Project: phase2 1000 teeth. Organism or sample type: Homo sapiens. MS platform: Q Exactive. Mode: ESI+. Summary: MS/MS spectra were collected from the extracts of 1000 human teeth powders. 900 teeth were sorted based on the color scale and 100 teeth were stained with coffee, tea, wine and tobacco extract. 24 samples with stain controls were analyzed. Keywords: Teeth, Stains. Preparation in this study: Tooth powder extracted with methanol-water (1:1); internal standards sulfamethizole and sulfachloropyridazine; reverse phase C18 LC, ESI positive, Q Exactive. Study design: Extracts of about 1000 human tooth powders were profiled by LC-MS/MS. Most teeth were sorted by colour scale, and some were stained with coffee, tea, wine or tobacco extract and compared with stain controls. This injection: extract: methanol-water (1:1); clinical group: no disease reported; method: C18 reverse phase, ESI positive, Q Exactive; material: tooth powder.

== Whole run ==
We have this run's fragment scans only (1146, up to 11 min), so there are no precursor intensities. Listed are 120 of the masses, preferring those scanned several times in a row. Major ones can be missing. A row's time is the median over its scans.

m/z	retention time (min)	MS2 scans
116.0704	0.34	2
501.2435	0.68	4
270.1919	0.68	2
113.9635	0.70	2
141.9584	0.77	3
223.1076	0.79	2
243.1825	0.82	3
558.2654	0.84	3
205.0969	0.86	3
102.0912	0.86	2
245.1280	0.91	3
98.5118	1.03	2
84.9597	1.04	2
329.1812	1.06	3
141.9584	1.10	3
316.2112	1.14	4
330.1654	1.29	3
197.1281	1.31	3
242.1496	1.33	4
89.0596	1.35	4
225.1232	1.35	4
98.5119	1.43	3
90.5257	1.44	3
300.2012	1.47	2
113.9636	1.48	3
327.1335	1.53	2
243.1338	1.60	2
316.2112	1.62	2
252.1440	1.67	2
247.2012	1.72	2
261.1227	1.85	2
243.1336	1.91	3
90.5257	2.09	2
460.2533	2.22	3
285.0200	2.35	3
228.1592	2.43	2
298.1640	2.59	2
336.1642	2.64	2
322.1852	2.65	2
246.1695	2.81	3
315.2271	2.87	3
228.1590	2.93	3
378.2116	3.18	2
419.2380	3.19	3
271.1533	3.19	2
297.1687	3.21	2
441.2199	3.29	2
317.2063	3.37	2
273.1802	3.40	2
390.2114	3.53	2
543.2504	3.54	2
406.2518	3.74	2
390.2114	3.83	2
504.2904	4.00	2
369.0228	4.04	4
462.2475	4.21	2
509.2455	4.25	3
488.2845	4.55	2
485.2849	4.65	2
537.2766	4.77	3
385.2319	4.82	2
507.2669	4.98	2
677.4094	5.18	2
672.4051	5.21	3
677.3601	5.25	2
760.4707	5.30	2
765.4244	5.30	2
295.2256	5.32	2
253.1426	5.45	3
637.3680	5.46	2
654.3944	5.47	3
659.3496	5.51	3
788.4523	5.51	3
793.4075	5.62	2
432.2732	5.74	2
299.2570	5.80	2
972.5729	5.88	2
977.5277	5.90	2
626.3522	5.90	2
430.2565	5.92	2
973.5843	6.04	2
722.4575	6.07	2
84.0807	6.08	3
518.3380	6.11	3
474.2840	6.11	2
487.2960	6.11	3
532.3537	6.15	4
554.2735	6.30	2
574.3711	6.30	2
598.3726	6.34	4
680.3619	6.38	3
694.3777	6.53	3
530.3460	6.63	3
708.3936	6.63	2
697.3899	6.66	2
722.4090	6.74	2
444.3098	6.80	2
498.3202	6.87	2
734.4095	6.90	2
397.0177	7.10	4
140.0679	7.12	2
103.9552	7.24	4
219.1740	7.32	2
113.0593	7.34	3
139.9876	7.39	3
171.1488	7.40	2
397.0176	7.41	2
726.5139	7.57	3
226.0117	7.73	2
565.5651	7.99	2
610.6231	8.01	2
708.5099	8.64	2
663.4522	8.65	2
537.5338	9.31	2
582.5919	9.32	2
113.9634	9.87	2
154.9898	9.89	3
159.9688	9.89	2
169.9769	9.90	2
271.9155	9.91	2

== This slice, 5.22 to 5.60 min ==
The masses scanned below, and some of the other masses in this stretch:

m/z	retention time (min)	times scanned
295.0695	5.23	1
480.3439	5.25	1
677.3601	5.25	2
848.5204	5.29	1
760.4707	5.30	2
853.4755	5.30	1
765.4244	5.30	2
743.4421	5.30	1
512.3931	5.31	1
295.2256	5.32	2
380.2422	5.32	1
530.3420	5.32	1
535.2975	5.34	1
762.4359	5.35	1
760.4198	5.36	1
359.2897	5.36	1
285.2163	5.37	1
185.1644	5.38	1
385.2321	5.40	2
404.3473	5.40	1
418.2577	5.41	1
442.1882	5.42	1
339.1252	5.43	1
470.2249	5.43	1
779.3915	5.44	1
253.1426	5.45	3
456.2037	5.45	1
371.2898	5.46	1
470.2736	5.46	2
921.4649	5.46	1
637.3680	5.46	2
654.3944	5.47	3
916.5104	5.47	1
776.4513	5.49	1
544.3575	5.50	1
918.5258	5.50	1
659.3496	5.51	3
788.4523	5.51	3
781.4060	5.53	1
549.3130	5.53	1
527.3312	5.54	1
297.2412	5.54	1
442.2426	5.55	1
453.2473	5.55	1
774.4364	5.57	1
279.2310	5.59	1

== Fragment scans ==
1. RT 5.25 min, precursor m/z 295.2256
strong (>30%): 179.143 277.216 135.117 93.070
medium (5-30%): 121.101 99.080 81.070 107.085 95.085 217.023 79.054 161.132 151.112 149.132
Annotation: The precursor loses H2O (water) to 277.216. FA 18:3;O, C18H30O3, [M+H]+ (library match). Only the carbons, unsaturation and extra oxygens of the chain are known.

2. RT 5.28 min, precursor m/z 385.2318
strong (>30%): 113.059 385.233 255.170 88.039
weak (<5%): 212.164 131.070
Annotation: Fragments: 255.170 C13H23N2O3+, 113.059 C6H9O2+, 88.039 C3H6NO2+. Tentatively C=C(C)C(=O)OCCOC(=O)NC1CC(C)(C)CC(C)(CNC(=O)OC)C1 or a related isomer (C19H32N2O6, [M+H]+). Estimated probability 0.51. Class: Carboxylic acids and derivatives.
Possible structures for C19H32N2O6 [M+H]+ (probability): C=C(C)C(=O)OCCOC(=O)NC1CC(C)(C)CC(C)(CNC(=O)OC)C1: 41%; C=C(C)C(=O)OCCOC(=O)NCC1(C)CC(NC(=O)OC)CC(C)(C)C1 (in silico): 8%; none of these: 51%

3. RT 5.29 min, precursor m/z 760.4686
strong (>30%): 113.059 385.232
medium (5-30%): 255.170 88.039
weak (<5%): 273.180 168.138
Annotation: Low-mass fragments fit 113.059 C6H9O2+, 88.039 C3H6NO2+. No formula scored well. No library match.

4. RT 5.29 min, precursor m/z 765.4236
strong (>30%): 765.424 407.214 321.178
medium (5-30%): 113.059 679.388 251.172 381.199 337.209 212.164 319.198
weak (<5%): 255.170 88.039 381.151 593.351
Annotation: Low-mass fragments fit 113.059 C6H9O2+, 88.039 C3H6NO2+. No formula scored well. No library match.

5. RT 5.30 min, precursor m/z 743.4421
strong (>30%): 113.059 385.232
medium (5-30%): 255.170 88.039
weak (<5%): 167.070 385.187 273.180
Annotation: Low-mass fragments fit 113.059 C6H9O2+, 88.039 C3H6NO2+. Formula candidates: C36H63N4O12+, score 0.13. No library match.

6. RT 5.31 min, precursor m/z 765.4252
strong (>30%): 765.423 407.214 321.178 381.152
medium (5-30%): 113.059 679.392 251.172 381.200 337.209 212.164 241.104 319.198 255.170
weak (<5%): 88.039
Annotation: Low-mass fragments fit 113.059 C6H9O2+, 88.039 C3H6NO2+. No formula scored well. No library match.

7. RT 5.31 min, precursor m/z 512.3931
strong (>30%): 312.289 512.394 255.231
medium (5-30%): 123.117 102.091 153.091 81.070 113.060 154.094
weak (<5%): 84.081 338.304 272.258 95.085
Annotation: Fragment formulas: 312.289 C19H38NO2+, 255.231 C16H31O2+, 153.091 C9H13O2+, 123.117 C9H15+, 102.091 C5H12NO+, 81.070 C6H9+. Ion formula probably C29H54NO6+. Estimated probability 0.77.

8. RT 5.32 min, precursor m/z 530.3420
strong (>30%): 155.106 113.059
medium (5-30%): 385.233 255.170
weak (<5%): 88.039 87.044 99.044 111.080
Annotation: Fragment formulas: 385.233 C19H33N2O6+, 155.106 C9H15O2+, 113.059 C6H9O2+. C26H48N3O8+; most likely C26H44N2O8 as [M+NH4]+. No structure assigned. Estimated probability 0.73. Class: Carboxylic acids and derivatives.

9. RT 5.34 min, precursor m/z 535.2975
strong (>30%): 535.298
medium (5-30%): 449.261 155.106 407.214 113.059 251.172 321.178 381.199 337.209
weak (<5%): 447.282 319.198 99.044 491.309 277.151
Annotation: Comes out with scan 8, and together they fit one molecule, C26H44N2O8, as [M+NH4]+ there and [M+Na]+ here. That would make the ion C26H44N2NaO8+.

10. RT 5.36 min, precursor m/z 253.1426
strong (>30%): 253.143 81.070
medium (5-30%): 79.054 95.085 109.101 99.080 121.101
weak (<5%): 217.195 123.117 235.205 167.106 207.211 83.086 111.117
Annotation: Assigned product ions: 95.085 C7H11+, 81.070 C6H9+, 79.054 C6H7+. The ion is C14H21O4+. Estimated probability 1.00.

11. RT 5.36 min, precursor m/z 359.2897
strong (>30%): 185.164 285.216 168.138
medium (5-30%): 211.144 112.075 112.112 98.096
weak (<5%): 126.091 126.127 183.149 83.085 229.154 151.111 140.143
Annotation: Peaks explained: 285.216 C15H29N2O3+, 185.164 C10H21N2O+, 168.138 C10H18NO+, 112.112 C7H14N+, 112.075 C6H10NO+, 98.096 C6H12N+. C19H39N2O4+; most likely C19H38N2O4 as [M+H]+. No structure assigned. Estimated probability 0.99.
Possible structures for C19H38N2O4 [M+H]+ (probability): butyl N-[9-(butoxycarbonylamino)nonyl]carbamate, CCCCOC(=O)NCCCCCCCCCNC(=O)OCCCC: 24%; none of these: 76%

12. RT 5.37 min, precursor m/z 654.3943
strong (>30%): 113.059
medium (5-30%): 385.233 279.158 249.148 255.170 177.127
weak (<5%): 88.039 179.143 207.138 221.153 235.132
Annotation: Assigned product ions: 385.233 C19H33N2O6+, 279.158 C16H23O4+, 249.148 C15H21O3+, 113.059 C6H9O2+. Ion formula probably C33H56N3O10+. Estimated probability 0.80.

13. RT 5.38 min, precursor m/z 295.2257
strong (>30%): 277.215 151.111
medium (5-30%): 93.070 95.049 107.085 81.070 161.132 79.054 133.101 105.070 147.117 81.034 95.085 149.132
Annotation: Neutral losses: H2O to 277.215. Fragments: 277.215 C18H29O2+, 151.111 C10H15O+. A weak lead: FA 18:3;O, C18H30O3, [M+H]+. Estimated probability 0.55.

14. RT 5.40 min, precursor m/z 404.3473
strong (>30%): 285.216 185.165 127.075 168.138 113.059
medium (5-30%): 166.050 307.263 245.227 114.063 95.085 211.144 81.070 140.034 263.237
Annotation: Low-mass fragments fit 168.138 C10H18NO+, 127.075 C7H11O2+, 113.059 C6H9O2+, 95.085 C7H11+, 81.070 C6H9+. Formula candidates: C21H46N3O4+, score 0.29. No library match.

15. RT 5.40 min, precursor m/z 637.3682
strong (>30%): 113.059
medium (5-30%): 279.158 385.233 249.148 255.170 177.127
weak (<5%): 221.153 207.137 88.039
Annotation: Peaks explained: 385.233 C19H33N2O6+, 279.158 C16H23O4+, 255.170 C13H23N2O3+, 249.148 C15H21O3+, 177.127 C12H17O+, 113.059 C6H9O2+. C33H53N2O10+; most likely C33H52N2O10 as [M+H]+. No structure assigned. Estimated probability 0.79.

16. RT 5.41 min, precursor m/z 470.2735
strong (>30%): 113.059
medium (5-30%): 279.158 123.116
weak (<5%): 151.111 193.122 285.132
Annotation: Assigned product ions: 279.158 C16H23O4+, 113.059 C6H9O2+. C24H40NO8+; most likely C24H36O8 as [M+NH4]+. No structure assigned. Estimated probability 0.92.

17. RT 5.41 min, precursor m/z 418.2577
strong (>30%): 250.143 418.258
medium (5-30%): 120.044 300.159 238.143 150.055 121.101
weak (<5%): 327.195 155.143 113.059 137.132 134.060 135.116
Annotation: Fragment formulas: 300.159 C18H22NO3+, 250.143 C14H20NO3+, 238.143 C13H20NO3+, 150.055 C8H8NO2+, 121.101 C9H13+, 120.044 C7H6NO+. The ion is C24H36NO5+. Estimated probability 0.98.

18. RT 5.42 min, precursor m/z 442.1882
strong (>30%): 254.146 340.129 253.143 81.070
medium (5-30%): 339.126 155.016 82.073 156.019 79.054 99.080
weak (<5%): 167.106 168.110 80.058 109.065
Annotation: The ion is C21H32NO7S+. A better scan would help confirm this. Some main peaks are unassigned, so the spectrum may be mixed.

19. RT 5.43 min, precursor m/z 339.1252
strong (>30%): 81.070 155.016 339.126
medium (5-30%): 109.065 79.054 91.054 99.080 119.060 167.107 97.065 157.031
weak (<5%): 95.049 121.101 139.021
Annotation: Fragment formulas: 155.016 C7H7O2S+, 109.065 C7H9O+, 81.070 C6H9+, 79.054 C6H7+. C17H23O5S+; most likely C17H22O5S as [M+H]+. No structure assigned. Estimated probability 0.95. Class: Benzene and substituted derivatives.

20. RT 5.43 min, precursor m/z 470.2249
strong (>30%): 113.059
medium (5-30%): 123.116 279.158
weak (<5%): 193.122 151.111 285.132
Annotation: Low-mass fragments fit 123.116 C9H15+. Formula candidates: C23H33N3NaO6+, score 0.09. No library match.

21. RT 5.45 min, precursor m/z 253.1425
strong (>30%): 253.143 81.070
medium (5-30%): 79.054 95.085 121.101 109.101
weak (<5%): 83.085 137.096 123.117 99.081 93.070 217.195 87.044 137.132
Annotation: Neutral losses: C5H8O4 to 121.101. Fragments: 121.101 C9H13+, 95.085 C7H11+, 81.070 C6H9+, 79.054 C6H7+. C14H21O4+; most likely C14H20O4 as [M+H]+. No structure assigned. Estimated probability 0.71.

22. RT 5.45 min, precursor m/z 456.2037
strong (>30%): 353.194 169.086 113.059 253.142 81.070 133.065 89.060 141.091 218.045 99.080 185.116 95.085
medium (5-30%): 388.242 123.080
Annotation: Formula candidates: C22H34NO7S+, score 0.80. Assuming C22H34NO7S+: fragment formulas: 353.194 C19H29O6+, 169.086 C9H13O3+. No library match.

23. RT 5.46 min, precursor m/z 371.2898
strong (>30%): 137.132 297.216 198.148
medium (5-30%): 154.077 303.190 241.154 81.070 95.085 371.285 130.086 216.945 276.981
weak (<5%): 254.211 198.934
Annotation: Peaks explained: 297.216 C16H29N2O3+, 241.154 C12H21N2O3+, 198.148 C11H20NO2+, 137.132 C10H17+. The ion is C20H39N2O4+. Estimated probability 0.91.

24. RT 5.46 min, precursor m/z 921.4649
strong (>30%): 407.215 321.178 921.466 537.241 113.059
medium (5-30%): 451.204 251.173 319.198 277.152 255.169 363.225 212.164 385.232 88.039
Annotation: Low-mass fragments fit 113.059 C6H9O2+, 88.039 C3H6NO2+. No formula scored well. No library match.

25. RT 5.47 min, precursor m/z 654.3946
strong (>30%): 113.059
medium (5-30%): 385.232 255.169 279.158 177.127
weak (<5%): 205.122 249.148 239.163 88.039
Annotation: Elutes with scan 15, and the two masses fit one molecule, C33H52N2O10, as [M+H]+ there and [M+NH4]+ here. That would make the ion C33H56N3O10+.

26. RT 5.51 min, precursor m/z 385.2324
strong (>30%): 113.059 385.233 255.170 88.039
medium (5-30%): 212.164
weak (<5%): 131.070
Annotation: Fragments: 255.170 C13H23N2O3+, 212.164 C12H22NO2+, 113.059 C6H9O2+, 88.039 C3H6NO2+. Tentatively C=C(C)C(=O)OCCOC(=O)NC1CC(C)(C)CC(C)(CNC(=O)OC)C1 or a related isomer (C19H32N2O6, [M+H]+). Estimated probability 0.51.
Possible structures for C19H32N2O6 [M+H]+ (probability): C=C(C)C(=O)OCCOC(=O)NC1CC(C)(C)CC(C)(CNC(=O)OC)C1: 41%; C=C(C)C(=O)OCCOC(=O)NCC1(C)CC(NC(=O)OC)CC(C)(C)C1 (in silico): 8%; none of these: 51%

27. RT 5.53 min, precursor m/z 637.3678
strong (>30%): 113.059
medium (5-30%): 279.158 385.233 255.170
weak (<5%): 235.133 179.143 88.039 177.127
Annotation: C33H53N2O10+; most likely C33H52N2O10 as [M+H]+. No structure assigned. A better scan would help confirm this. Estimated probability 0.74.

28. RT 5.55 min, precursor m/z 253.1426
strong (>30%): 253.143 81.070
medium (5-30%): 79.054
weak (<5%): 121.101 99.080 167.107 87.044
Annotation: Assigned product ions: 121.101 C9H13+, 99.080 C6H11O+, 81.070 C6H9+, 79.054 C6H7+. C14H21O4+; most likely C14H20O4 as [M+H]+. No structure assigned. Estimated probability 0.71.

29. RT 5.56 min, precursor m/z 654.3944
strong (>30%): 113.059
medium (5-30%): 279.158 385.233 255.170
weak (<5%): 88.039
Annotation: Appears at about the same time as scan 15, and together they fit one molecule, C33H52N2O10, as [M+H]+ there and [M+NH4]+ here. That would make the ion C33H56N3O10+.

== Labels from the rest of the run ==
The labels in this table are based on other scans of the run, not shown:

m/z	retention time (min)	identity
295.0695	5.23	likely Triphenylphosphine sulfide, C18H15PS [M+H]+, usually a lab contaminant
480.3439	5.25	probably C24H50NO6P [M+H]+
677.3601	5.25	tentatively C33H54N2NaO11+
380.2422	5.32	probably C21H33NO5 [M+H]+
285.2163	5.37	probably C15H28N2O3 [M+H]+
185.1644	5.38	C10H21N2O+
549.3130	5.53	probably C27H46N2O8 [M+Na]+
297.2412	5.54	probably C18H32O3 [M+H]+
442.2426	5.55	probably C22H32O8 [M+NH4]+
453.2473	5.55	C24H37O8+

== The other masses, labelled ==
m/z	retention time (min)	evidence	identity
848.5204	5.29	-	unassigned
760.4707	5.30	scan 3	unassigned
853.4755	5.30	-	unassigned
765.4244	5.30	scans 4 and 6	unassigned
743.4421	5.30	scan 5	unassigned
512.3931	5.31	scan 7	tentatively C29H54NO6+
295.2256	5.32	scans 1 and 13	putatively FA 18:3;O, C18H30O3 [M+H]+
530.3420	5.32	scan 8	probably C26H44N2O8 [M+NH4]+
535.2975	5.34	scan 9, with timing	probably [M+Na]+ of the molecule that gives 530.3420 (C26H44N2O8)
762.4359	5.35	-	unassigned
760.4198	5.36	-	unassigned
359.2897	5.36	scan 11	probably C19H38N2O4 [M+H]+
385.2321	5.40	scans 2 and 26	tentatively C=C(C)C(=O)OCCOC(=O)NC1CC(C)(C)CC(C)(CNC(=O)OC)C1 or an isomer, C19H32N2O6 [M+H]+, usually a lab contaminant
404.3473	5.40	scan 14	unassigned
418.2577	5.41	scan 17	C24H36NO5+
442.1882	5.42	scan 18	probably C21H32NO7S+ (the spectrum may be mixed)
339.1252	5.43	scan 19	probably C17H22O5S [M+H]+
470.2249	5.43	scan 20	unassigned
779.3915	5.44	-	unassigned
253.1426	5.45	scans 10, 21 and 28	probably C14H20O4 [M+H]+
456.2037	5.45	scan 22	unassigned
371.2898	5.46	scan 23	C20H39N2O4+
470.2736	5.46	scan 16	probably C24H36O8 [M+NH4]+
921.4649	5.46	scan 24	unassigned
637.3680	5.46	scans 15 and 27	probably C33H52N2O10 [M+H]+
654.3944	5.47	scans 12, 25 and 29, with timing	probably [M+NH4]+ of the molecule that gives 637.3680 (C33H52N2O10)
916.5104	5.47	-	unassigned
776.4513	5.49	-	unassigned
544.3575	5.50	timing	probably [M+NH4]+ of the molecule that gives 549.3130 (C27H46N2O8)
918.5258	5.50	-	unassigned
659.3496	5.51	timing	probably [M+Na]+ of the molecule that gives 637.3680 (C33H52N2O10)
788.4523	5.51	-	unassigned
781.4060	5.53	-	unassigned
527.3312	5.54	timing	probably [M+H]+ of the molecule that gives 549.3130 (C27H46N2O8)
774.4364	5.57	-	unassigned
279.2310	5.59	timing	probably [M+H-H2O]+ of the molecule that gives 297.2412 (C18H32O3)

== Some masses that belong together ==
- At 5.32 min, 2 masses probably come from one molecule, C26H44N2O8: 530.3420 [M+NH4]+ and 535.2975 [M+Na]+.
- At 5.46 min, 3 masses probably come from one molecule, C33H52N2O10: 637.3680 [M+H]+, 659.3496 [M+Na]+ and 654.3944 [M+NH4]+.
- At 5.53 min, 3 masses probably come from one molecule, C27H46N2O8: 549.3130 [M+Na]+, 527.3312 [M+H]+ and 544.3575 [M+NH4]+.
- At 5.54 min, 2 masses probably come from one molecule, C18H32O3: 297.2412 [M+H]+ and 279.2310 [M+H-H2O]+.